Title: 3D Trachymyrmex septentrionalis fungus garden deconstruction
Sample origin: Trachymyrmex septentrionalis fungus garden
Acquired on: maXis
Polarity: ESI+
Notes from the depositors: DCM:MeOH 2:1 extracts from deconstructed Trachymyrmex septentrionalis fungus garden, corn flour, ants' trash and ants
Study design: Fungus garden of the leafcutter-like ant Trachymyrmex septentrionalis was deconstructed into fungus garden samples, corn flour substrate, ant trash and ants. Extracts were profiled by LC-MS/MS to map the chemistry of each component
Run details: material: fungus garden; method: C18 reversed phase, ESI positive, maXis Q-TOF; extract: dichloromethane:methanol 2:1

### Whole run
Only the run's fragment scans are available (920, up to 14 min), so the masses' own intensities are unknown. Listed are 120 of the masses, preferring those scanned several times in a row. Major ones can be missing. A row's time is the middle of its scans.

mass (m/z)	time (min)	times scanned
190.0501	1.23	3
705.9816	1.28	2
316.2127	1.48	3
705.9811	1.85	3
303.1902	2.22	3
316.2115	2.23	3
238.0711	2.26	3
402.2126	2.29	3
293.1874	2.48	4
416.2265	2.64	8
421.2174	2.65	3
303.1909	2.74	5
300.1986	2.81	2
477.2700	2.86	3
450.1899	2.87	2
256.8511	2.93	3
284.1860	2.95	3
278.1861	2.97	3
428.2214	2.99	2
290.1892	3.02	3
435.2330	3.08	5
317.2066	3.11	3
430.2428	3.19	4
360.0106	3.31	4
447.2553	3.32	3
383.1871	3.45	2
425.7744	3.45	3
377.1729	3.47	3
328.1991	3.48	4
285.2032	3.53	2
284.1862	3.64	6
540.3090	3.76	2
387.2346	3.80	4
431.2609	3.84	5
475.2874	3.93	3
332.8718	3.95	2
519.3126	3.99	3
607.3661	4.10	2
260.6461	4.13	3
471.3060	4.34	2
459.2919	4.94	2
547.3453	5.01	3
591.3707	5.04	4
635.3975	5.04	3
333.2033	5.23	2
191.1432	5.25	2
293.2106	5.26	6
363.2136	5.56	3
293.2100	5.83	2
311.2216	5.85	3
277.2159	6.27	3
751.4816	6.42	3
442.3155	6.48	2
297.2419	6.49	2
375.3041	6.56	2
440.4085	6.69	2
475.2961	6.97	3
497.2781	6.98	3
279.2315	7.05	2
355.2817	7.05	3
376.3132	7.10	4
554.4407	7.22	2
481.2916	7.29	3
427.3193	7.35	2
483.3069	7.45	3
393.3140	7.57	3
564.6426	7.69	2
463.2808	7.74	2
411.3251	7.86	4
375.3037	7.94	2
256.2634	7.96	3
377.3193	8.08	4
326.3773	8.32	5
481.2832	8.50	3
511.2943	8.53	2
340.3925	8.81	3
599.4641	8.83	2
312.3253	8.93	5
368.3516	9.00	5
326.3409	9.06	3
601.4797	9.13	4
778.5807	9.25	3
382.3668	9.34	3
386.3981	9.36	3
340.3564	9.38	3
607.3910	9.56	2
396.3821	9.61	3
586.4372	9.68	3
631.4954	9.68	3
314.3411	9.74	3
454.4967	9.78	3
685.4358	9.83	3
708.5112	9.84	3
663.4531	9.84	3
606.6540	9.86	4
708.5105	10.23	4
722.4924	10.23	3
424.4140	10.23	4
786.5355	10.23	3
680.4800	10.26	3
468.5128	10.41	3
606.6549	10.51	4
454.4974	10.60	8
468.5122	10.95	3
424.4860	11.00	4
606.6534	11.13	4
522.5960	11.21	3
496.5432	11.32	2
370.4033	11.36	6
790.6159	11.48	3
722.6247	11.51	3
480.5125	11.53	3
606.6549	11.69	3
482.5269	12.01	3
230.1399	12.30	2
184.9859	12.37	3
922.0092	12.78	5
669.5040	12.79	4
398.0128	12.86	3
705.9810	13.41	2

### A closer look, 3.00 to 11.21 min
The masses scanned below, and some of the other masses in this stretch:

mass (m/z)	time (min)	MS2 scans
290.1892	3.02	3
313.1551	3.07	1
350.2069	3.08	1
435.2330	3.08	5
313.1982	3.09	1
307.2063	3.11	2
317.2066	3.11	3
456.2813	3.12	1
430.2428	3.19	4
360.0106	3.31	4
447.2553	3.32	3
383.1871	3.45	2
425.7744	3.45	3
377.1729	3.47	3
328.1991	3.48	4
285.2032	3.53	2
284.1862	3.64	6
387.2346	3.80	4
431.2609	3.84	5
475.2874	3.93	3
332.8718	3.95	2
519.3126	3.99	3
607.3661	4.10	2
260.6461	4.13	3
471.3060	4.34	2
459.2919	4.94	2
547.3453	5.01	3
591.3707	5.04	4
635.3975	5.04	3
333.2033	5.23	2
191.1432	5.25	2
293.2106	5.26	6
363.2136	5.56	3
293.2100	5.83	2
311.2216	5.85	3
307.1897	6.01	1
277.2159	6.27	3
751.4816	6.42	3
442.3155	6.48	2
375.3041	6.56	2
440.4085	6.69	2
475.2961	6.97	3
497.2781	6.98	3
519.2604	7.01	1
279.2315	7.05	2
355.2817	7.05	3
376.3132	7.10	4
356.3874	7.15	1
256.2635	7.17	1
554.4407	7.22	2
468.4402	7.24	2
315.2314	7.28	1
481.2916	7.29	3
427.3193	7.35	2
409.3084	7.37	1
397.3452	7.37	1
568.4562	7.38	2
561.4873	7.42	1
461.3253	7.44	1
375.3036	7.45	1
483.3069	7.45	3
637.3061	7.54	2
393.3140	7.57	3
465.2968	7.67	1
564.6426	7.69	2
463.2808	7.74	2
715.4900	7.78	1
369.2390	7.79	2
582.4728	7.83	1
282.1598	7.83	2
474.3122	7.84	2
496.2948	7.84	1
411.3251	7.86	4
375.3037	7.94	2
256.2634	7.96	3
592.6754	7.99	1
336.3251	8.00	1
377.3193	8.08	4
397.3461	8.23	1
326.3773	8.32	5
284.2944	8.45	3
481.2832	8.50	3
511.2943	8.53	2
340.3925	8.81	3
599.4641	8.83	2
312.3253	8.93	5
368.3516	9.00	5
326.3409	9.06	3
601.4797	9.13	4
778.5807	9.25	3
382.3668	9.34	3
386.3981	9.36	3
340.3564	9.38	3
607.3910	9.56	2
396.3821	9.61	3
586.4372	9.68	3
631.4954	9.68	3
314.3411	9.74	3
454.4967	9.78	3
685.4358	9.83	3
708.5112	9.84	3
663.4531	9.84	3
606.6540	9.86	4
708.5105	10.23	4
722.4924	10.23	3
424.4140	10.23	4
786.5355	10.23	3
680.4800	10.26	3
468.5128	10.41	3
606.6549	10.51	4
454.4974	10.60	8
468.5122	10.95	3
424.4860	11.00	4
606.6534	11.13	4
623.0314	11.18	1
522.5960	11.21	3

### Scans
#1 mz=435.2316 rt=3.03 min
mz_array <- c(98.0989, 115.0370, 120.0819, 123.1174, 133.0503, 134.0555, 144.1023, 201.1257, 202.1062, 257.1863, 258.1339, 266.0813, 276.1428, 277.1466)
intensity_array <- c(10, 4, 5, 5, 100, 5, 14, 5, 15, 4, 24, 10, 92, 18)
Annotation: By mass alone: 123.1174 C9H15+, 120.0819 C8H10N+. No formula scored well. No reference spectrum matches.

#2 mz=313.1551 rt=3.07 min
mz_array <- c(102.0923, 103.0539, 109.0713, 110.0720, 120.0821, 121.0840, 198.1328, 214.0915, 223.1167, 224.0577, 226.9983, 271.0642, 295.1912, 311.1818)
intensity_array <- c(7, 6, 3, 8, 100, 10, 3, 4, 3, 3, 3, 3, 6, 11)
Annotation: Tentatively Phe-Phe, NC(Cc1ccccc1)C(=O)NC(Cc1ccccc1)C(=O)O or a related isomer (C18H20N2O3, [M+H]+). Class: Carboxylic acids and derivatives.
Annotated peaks:
  120.0821 C8H10N+
  103.0539 C8H7+
  102.0923 C5H12NO+

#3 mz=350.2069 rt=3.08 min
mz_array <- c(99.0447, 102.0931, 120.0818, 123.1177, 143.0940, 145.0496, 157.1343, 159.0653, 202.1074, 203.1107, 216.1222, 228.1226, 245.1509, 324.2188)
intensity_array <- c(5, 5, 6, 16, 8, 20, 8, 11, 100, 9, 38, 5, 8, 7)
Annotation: By mass alone: 123.1177 C9H15+, 120.0818 C8H10N+. No formula scored well. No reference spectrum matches.

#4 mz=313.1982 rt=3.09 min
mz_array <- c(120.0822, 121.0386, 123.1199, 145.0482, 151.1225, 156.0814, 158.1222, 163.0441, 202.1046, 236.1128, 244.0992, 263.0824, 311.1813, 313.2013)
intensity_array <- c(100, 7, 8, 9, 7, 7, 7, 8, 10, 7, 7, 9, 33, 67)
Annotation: No formula scored well. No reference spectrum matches.

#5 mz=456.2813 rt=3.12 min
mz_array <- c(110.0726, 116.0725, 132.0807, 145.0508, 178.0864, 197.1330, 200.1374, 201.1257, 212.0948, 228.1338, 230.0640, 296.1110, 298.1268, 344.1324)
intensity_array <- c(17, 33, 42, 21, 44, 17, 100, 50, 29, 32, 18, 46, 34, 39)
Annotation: C21H38N5O6+; most likely C21H37N5O6 as [M+H]+. No structure assigned. This scan alone may not settle the call.
Ranked candidates for C21H37N5O6 [M+H]+:
  0.05 CC(C)CC(NC(=O)C(N)CC(N)=O)C(=O)NC(CC(C)C)C(=O)N1CCCC1C(=O)O (in silico)
  0.04 CCC(C)C(NC(=O)C(N)CC(N)=O)C(=O)NC(CC(C)C)C(=O)N1CCCC1C(=O)O (in silico)
  0.03 CCC(C)C(NC(=O)C(CC(C)C)NC(=O)C(N)CC(N)=O)C(=O)N1CCCC1C(=O)O (in silico)
  0.88 none of these
Annotated peaks:
  298.1268 C12H18N4O5+•
  296.1110 C12H16N4O5+•
  230.0640 C7H10N4O5+•
  228.1338 C10H18N3O3+
  212.0948 C11H10N5+
  201.1257 C12H15N3+•
  197.1330 C15H17+
  178.0864 C10H12NO2+
  132.0807 C9H10N+

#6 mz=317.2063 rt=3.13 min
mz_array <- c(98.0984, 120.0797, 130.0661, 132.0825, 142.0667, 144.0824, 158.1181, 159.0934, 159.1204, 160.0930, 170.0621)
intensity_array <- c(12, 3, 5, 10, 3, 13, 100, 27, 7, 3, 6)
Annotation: C15H29N2O5+; most likely C15H28N2O5 as [M+H]+. No structure assigned. This scan alone may not settle the call.
Annotated peaks:
  158.1181 C8H16NO2+
  130.0661 C9H8N+

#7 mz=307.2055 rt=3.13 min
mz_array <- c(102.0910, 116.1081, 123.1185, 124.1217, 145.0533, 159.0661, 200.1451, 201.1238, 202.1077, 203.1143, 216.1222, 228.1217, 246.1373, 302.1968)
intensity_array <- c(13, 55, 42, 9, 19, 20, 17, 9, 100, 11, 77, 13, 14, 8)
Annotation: By mass alone: 116.1081 C6H14NO+. No formula scored well. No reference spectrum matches.

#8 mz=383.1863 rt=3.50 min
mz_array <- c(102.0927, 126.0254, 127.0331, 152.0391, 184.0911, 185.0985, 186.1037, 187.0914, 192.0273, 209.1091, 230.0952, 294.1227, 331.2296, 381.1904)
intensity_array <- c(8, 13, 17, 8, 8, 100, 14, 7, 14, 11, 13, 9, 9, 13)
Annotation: By mass alone: 102.0927 C5H12NO+. No formula scored well. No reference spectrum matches.

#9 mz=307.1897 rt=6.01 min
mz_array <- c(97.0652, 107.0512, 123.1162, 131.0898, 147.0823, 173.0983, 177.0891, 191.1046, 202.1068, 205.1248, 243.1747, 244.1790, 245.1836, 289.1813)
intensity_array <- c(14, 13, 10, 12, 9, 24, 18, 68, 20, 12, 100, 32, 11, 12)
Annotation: The ion is C18H27O4+. Much of the strong signal is not assigned to this ion.

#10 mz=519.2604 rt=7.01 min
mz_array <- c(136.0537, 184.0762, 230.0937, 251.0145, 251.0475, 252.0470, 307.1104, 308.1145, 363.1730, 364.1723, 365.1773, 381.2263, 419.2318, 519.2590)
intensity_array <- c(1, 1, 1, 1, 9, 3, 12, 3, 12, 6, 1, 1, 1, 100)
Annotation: Ion formula probably C24H40N4NaO5S+. This ion alone may not settle the call.
Annotated peaks:
  519.2590 C24H40N4NaO5S+ precursor
  381.2263 C20H30N4NaO2+
  136.0537 C3H10N3OS+

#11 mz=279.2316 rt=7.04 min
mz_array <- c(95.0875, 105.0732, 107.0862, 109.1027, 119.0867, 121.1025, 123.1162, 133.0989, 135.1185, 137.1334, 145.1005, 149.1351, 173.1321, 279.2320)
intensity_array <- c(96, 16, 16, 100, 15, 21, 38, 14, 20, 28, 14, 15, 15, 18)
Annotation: The ion is C18H31O2+. This scan alone may not settle the call. Much of the strong signal is not assigned to this ion.

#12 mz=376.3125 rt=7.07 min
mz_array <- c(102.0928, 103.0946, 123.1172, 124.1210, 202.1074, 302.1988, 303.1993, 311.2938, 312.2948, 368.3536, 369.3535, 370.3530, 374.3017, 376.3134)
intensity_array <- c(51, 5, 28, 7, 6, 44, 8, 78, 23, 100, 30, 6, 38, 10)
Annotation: By mass alone: 123.1172 C9H15+, 102.0928 C5H12NO+. No formula scored well. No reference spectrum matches.

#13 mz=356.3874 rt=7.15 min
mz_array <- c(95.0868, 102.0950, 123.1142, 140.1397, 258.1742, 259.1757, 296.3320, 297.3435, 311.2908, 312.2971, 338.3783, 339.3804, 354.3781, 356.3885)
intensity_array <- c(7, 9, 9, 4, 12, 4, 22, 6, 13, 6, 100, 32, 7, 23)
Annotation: C23H50NO+; most likely C23H49NO as [M+H]+. No structure assigned. This scan alone may not settle the call.
Ranked candidates for C23H49NO [M+H]+:
  0.12 1-(icosylamino)propan-2-ol, CCCCCCCCCCCCCCCCCCCCNCC(C)O
  0.03 1-aminotricosan-2-ol, CCCCCCCCCCCCCCCCCCCCCC(O)CN
  0.85 none of these
Annotated peaks:
  356.3885 C23H50NO+ precursor
  338.3783 C23H48N+ loss of H2O
  296.3320 C20H42N+ loss of C3H8O
  95.0868 C7H11+

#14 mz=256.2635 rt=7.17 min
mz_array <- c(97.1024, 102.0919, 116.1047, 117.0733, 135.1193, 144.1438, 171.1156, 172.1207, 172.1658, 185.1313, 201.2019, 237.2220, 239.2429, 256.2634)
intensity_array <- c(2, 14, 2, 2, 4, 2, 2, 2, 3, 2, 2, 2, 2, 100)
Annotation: C16H34NO+; most likely C16H33NO as [M+H]+. No structure assigned.

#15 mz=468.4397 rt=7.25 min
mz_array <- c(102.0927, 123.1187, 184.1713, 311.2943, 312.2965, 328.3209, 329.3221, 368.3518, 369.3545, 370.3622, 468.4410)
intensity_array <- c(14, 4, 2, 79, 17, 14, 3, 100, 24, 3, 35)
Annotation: Tentatively CCCCCCCCCCCCCCCCCC(=O)OCCN1C(C)(C)CC(O)CC1(C)C or a related isomer (C29H57NO3, [M+H]+). Class: Fatty Acyls.
Annotated peaks:
  468.4410 C29H58NO3+ precursor
  368.3518 C23H46NO2+
  328.3209 C20H42NO2+
  311.2943 C20H39O2+
  102.0927 C5H12NO+

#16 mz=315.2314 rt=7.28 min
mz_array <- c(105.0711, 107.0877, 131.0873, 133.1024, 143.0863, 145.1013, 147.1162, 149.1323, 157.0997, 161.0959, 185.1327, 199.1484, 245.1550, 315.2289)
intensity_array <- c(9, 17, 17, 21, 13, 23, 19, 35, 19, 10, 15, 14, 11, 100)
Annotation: Tentative formulas, best first: C21H31O2+, score 0.58. If C21H31O2+: fragment formulas: 245.1550 C16H21O2+, 199.1484 C15H19+, 185.1327 C14H17+, 161.0959 C11H13O+, 149.1323 C11H17+, 145.1013 C11H13+, 143.0863 C11H11+, 133.1024 C10H13+, 105.0711 C8H9+. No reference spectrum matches.

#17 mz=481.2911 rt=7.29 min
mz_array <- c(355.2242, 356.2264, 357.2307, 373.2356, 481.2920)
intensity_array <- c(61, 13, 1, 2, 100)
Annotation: C28H42NaO5+; most likely C28H42O5 as [M+Na]+. No structure assigned.
Annotated peaks:
  481.2920 C28H42NaO5+ precursor
  355.2242 C21H32NaO3+

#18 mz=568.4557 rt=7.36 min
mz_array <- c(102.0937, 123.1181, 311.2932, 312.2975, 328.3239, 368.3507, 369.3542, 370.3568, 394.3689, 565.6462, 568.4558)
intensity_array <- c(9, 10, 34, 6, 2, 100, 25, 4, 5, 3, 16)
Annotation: Ion formula probably C33H62NO6+. This scan alone may not settle the call.

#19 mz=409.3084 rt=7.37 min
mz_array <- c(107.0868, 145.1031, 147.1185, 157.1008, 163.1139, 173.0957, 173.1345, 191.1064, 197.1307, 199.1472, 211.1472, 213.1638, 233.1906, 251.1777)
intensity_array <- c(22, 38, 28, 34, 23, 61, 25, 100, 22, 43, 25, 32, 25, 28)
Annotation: Ion formula probably C28H41O2+. This ion alone may not settle the call.

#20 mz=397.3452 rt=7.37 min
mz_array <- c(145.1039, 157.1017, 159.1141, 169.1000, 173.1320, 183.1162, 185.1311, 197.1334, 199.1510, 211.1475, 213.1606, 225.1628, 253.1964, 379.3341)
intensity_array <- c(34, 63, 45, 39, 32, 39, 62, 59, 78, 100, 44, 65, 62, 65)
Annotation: Ion formula probably C28H45O+. This ion alone may not settle the call.

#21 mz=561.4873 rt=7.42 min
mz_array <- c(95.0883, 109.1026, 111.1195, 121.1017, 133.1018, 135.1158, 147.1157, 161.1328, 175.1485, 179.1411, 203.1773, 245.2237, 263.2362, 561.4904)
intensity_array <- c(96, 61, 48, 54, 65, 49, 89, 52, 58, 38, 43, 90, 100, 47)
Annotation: The ion is C36H65O4+. This scan alone may not settle the call.

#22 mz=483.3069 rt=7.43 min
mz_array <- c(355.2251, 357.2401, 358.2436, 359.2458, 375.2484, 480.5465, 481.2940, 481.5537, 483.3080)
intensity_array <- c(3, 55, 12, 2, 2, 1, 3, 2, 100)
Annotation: Ion formula probably C28H44NaO5+.
Ranked candidates for C28H44O5 [M+Na]+:
  0.23 Chaxine D, CC(C)C(C)CCC(C)C1CCC2C(=CC(=O)OC3(C)CCC(O)CC3=O)C(=O)CCC21C
  0.77 none of these
Annotated peaks:
  483.3080 C28H44NaO5+ precursor
  357.2401 C21H34NaO3+
  355.2251 C21H32NaO3+

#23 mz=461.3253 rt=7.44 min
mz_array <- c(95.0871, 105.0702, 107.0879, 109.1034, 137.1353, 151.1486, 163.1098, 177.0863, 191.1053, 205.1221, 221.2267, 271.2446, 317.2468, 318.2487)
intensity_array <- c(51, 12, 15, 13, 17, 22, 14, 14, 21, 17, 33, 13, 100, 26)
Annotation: Ion formula probably C28H45O5+.

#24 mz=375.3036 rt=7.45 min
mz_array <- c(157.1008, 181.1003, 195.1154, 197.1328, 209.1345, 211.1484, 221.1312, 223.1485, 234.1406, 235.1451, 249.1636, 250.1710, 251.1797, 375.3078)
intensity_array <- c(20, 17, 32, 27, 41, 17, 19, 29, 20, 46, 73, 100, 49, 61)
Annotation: Ion formula probably C28H39+. This scan alone may not settle the call.
Annotated peaks:
  375.3078 C28H39+ precursor
  251.1797 C19H23+
  250.1710 C19H22+•
  249.1636 C19H21+
  234.1406 C18H18+•
  223.1485 C17H19+
  211.1484 C16H19+
  209.1345 C16H17+
  197.1328 C15H17+
  157.1008 C12H13+

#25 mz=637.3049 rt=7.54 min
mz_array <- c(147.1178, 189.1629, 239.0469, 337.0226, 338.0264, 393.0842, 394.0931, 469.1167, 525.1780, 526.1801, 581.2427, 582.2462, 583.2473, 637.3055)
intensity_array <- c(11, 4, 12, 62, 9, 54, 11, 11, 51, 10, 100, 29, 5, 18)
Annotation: Ion formula probably C33H51O8P2+.

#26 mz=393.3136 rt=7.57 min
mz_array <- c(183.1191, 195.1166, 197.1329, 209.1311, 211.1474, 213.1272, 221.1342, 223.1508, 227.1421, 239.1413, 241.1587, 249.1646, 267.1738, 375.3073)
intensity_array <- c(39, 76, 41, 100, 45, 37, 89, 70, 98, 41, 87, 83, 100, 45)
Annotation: Ion formula probably C28H41O+.

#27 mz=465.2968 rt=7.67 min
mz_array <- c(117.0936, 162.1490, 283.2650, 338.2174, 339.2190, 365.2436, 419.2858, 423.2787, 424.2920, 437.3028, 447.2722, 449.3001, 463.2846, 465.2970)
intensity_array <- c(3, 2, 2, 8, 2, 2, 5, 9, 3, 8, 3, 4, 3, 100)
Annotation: Ion formula probably C28H42NaO4+. This ion alone may not settle the call.

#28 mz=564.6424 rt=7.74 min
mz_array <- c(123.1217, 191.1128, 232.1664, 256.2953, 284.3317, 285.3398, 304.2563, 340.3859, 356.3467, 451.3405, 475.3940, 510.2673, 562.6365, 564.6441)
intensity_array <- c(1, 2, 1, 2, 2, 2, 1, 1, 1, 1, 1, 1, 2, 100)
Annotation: Ion formula probably C39H82N+.

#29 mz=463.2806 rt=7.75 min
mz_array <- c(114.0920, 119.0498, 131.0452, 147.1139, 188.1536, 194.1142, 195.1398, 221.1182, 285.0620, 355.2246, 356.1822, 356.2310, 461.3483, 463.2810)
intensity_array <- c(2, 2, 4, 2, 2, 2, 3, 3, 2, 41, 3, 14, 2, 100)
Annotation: C28H40NaO4+; most likely C28H40O4 as [M+Na]+. No structure assigned.
Ranked candidates for C28H40O4 [M+Na]+:
  0.38 Jiangxienone, CC(C)C(C)C=CC(C)C1CCC2C(=CC(=O)OC3(C)CCC=CC3=O)C(=O)CCC21C
  0.04 (14beta,22e)-9,14-dihydroxyergosta-4,7,22-triene-3,6-dione, CC(C)C(C)C=CC(C)C1CCC2(O)C3=CC(=O)C4=CC(=O)CCC4(C)C3(O)CCC12C
  0.04 CC(C)C(C)CCC(C)C1C=CC2C(=CC(=O)OC3(C)CCC=CC3=O)C(=O)CCC21C (in silico)
  0.54 none of these
Annotated peaks:
  463.2810 C28H40NaO4+ precursor
  355.2246 C21H32NaO3+
  221.1182 C13H17O3+
  195.1398 C12H19O2+
  119.0498 C8H7O+

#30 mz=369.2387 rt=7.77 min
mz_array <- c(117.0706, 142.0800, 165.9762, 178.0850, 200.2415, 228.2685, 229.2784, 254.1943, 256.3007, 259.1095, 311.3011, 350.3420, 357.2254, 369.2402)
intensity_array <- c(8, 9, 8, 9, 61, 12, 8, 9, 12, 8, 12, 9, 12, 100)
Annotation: The ion is C22H34NaO3+. This ion alone may not settle the call.

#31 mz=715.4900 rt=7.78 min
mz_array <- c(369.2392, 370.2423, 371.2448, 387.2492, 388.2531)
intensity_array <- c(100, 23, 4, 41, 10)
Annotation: Ion formula probably C44H68NaO6+.
Annotated peaks:
  369.2392 C22H34NaO3+

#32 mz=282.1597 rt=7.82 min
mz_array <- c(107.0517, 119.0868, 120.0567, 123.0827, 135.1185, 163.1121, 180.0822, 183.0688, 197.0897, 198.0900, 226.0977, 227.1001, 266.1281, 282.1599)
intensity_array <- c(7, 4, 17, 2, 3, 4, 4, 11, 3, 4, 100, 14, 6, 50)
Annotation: [M+H]+ of C17H19N3O; best candidate, uncertain: 2-(benzotriazol-2-yl)-6-tert-butyl-4-methylphenol, Cc1cc(-n2nc3ccccc3n2)c(O)c(C(C)(C)C)c1.
Ranked candidates for C17H19N3O [M+H]+:
  0.54 2-(benzotriazol-2-yl)-6-tert-butyl-4-methylphenol, Cc1cc(-n2nc3ccccc3n2)c(O)c(C(C)(C)C)c1
  0.05 2-(benzotriazol-2-yl)-6-tert-butyl-3-methylphenol, Cc1ccc(C(C)(C)C)c(O)c1-n1nc2ccccc2n1
  0.03 2-(benzotriazol-2-yl)-4-tert-butyl-6-methylphenol, Cc1cc(C(C)(C)C)cc(-n2nc3ccccc3n2)c1O
  0.03 2-(benzotriazol-2-yl)-5-tert-butyl-4-methylphenol, Cc1cc(-n2nc3ccccc3n2)c(O)cc1C(C)(C)C
  0.35 none of these
Annotated peaks:
  282.1599 C17H20N3O+ precursor
  266.1281 C16H16N3O+ loss of CH4
  226.0977 C13H12N3O+ loss of C4H8
  183.0688 C12H9NO+•
  180.0822 C13H10N+
  163.1121 C11H15O+
  120.0567 C6H6N3+

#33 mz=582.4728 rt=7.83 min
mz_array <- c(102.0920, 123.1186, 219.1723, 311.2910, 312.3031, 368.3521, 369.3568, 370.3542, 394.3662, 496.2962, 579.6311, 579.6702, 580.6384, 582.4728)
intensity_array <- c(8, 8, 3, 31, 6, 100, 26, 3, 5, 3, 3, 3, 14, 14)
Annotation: The ion is C34H64NO6+. This scan alone may not settle the call.
Annotated peaks:
  582.4728 C34H64NO6+ precursor
  368.3521 C23H46NO2+
  102.0920 C5H12NO+

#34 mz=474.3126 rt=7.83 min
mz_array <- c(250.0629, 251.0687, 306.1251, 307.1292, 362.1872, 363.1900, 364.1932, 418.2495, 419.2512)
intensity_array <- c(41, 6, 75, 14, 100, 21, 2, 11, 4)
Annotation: Ion formula probably C28H45NO3P+. Class: Benzene and substituted derivatives.
Ranked candidates for C28H44NO3P [M+H]+:
  0.18 CC(C)(C)c1ccc(OP(N)(=O)Oc2ccc(C(C)(C)C)cc2C(C)(C)C)c(C(C)(C)C)c1 (in silico)
  0.82 none of these
Annotated peaks:
  418.2495 C24H37NO3P+ loss of C4H8
  362.1872 C20H29NO3P+
  306.1251 C16H21NO3P+
  250.0629 C12H13NO3P+

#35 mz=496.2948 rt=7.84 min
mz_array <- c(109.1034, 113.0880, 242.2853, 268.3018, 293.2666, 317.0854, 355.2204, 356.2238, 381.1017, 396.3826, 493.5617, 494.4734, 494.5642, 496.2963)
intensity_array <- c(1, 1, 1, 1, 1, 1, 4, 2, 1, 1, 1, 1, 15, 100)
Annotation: Ion formula probably C28H44NNaO3P+. This ion alone may not settle the call.

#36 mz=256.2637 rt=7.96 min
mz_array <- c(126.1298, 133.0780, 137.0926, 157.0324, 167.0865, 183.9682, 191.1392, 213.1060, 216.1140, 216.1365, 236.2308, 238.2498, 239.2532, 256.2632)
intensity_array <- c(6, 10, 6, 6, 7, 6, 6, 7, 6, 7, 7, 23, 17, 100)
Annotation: The ion is C16H34NO+. This scan alone may not settle the call.

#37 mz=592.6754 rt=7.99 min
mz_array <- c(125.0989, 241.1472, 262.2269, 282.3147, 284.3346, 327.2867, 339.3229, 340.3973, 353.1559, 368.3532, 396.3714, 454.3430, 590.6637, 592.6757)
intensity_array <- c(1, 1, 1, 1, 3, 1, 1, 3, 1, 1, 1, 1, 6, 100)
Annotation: Ion formula probably C41H86N+.

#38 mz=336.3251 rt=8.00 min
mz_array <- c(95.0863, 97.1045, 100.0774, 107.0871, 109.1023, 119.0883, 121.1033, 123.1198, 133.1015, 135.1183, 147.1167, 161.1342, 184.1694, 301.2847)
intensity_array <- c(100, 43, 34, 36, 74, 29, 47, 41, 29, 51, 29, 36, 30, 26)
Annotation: Ion formula probably C22H42NO+. This scan alone may not settle the call.

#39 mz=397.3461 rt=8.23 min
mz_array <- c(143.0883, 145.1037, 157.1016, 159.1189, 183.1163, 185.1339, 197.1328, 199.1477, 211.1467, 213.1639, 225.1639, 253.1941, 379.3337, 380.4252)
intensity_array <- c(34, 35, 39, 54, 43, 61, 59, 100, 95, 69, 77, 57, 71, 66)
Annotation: The ion is C28H45O+.

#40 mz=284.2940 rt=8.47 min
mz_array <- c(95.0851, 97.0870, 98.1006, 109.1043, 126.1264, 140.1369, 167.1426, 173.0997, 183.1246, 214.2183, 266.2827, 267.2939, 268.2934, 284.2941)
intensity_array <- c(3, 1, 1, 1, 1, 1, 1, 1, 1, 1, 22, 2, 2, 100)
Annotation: The ion is C18H38NO+. This scan alone may not settle the call.

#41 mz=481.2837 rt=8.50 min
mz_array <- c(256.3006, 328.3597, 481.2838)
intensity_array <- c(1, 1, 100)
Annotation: The ion is C28H43NaO3P+. This ion alone may not settle the call.

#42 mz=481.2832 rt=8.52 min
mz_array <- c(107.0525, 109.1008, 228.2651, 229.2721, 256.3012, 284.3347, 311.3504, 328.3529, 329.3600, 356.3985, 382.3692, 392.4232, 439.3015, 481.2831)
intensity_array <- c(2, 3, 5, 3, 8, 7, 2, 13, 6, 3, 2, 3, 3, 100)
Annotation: No formula scored well. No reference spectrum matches.

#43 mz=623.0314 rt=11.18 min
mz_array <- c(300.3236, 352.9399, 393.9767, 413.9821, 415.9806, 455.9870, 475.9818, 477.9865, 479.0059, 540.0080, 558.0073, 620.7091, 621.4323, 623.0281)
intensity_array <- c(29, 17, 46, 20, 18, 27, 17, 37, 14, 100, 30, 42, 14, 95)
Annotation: No formula scored well. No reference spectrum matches.

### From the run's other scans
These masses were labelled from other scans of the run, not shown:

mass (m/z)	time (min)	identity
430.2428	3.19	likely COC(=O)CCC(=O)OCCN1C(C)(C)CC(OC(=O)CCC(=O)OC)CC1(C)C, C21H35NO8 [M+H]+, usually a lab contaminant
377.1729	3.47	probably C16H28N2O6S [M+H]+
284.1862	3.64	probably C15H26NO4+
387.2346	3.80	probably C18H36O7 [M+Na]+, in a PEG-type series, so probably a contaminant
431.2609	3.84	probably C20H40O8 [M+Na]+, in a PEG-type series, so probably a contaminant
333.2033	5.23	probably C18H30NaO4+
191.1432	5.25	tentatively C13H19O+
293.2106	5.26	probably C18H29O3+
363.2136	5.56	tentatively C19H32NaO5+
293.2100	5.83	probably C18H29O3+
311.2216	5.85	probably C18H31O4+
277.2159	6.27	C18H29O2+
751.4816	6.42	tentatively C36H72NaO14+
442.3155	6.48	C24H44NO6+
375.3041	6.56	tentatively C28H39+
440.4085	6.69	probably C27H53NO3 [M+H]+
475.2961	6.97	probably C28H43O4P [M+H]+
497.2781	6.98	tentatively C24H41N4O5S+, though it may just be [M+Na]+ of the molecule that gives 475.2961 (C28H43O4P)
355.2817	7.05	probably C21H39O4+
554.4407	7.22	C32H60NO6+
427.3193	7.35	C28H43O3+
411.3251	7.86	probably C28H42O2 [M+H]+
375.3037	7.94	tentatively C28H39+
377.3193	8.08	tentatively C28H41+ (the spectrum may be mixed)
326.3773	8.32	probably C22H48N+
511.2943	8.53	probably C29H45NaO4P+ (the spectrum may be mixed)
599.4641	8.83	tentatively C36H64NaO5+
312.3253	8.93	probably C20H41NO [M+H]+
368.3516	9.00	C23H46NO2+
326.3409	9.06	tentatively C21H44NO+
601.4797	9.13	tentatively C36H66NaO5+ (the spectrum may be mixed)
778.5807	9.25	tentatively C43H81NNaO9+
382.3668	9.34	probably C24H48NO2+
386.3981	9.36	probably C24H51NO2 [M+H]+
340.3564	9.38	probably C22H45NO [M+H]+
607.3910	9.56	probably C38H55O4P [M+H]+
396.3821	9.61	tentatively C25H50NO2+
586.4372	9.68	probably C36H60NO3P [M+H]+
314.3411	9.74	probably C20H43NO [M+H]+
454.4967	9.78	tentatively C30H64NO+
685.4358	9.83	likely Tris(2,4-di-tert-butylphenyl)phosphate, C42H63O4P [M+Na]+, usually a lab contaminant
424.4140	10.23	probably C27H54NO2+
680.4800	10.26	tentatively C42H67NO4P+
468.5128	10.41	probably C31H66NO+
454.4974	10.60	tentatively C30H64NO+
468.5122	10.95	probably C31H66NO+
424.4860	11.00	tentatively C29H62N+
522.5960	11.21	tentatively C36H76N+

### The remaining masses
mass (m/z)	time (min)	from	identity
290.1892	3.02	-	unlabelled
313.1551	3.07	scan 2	tentatively Phe-Phe or an isomer, C18H20N2O3 [M+H]+
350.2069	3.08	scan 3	unlabelled
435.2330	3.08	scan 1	unlabelled
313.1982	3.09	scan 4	unlabelled
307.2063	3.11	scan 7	unlabelled
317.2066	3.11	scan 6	probably C15H28N2O5 [M+H]+
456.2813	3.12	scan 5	probably C21H37N5O6 [M+H]+
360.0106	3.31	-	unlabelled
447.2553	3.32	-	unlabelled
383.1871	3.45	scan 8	unlabelled
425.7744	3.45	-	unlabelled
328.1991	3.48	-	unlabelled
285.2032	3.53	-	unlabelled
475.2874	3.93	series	probably a PEG-type polymer or detergent, in a series 44.026 Da apart in neutral mass
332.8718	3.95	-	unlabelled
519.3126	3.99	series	probably a PEG-type polymer or detergent, in a series 44.026 Da apart in neutral mass
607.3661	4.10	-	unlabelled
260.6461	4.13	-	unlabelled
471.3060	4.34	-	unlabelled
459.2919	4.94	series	probably a PEG-type polymer or detergent, in a series 44.026 Da apart in neutral mass
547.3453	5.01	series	probably a PEG-type polymer or detergent, in a series 44.026 Da apart in neutral mass
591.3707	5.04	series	probably a PEG-type polymer or detergent, in a series 44.026 Da apart in neutral mass
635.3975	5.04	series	probably a PEG-type polymer or detergent, in a series 44.026 Da apart in neutral mass
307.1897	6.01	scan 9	probably C18H27O4+ (the spectrum may be mixed)
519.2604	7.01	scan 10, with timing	tentatively C24H40N4NaO5S+, though it may just be [M+2Na-H]+ of the molecule that gives 475.2961 (C28H43O4P)
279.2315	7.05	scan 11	probably C18H31O2+ (the spectrum may be mixed)
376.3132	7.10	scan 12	unlabelled
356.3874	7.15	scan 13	probably C23H49NO [M+H]+
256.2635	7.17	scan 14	probably C16H33NO [M+H]+
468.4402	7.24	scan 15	tentatively CCCCCCCCCCCCCCCCCC(=O)OCCN1C(C)(C)CC(O)CC1(C)C or an isomer, C29H57NO3 [M+H]+, usually a lab contaminant
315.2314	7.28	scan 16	unlabelled
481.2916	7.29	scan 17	probably C28H42O5 [M+Na]+
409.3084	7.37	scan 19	tentatively C28H41O2+
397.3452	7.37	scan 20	tentatively C28H45O+
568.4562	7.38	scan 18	tentatively C33H62NO6+
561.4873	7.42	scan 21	probably C36H65O4+
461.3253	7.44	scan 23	tentatively C28H45O5+
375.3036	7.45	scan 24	tentatively C28H39+
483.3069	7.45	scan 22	tentatively C28H44NaO5+
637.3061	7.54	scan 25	tentatively C33H51O8P2+
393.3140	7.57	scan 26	tentatively C28H41O+
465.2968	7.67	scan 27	tentatively C28H42NaO4+
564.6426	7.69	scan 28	tentatively C39H82N+
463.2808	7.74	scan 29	probably C28H40O4 [M+Na]+
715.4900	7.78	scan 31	tentatively C44H68NaO6+
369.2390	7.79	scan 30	probably C22H34NaO3+
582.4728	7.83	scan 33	probably C34H64NO6+
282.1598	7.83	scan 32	tentatively 2-(benzotriazol-2-yl)-6-tert-butyl-4-methylphenol, C17H19N3O [M+H]+, usually a lab contaminant
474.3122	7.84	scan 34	tentatively C28H45NO3P+
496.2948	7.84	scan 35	tentatively C28H44NNaO3P+
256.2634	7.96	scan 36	probably C16H34NO+
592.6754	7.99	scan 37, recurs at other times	tentatively C41H86N+ (perhaps background, or a peak's tail)
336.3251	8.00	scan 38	tentatively C22H42NO+
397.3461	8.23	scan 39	probably C28H45O+
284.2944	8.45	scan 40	probably C18H38NO+
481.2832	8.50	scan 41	probably C28H43NaO3P+
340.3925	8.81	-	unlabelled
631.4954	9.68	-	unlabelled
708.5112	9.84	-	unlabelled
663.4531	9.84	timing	probably [M+H]+ of the molecule that gives 685.4358 (likely Tris(2,4-di-tert-butylphenyl)phosphate), usually a lab contaminant
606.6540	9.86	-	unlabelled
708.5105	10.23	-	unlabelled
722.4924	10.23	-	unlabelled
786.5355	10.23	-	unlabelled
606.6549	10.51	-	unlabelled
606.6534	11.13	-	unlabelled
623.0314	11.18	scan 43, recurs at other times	unlabelled (perhaps background, or a peak's tail)

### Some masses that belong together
- At 9.83 min, 2 masses probably come from one molecule, likely Tris(2,4-di-tert-butylphenyl)phosphate (C42H63O4P), usually a lab contaminant: 685.4358 [M+Na]+ and 663.4531 [M+H]+.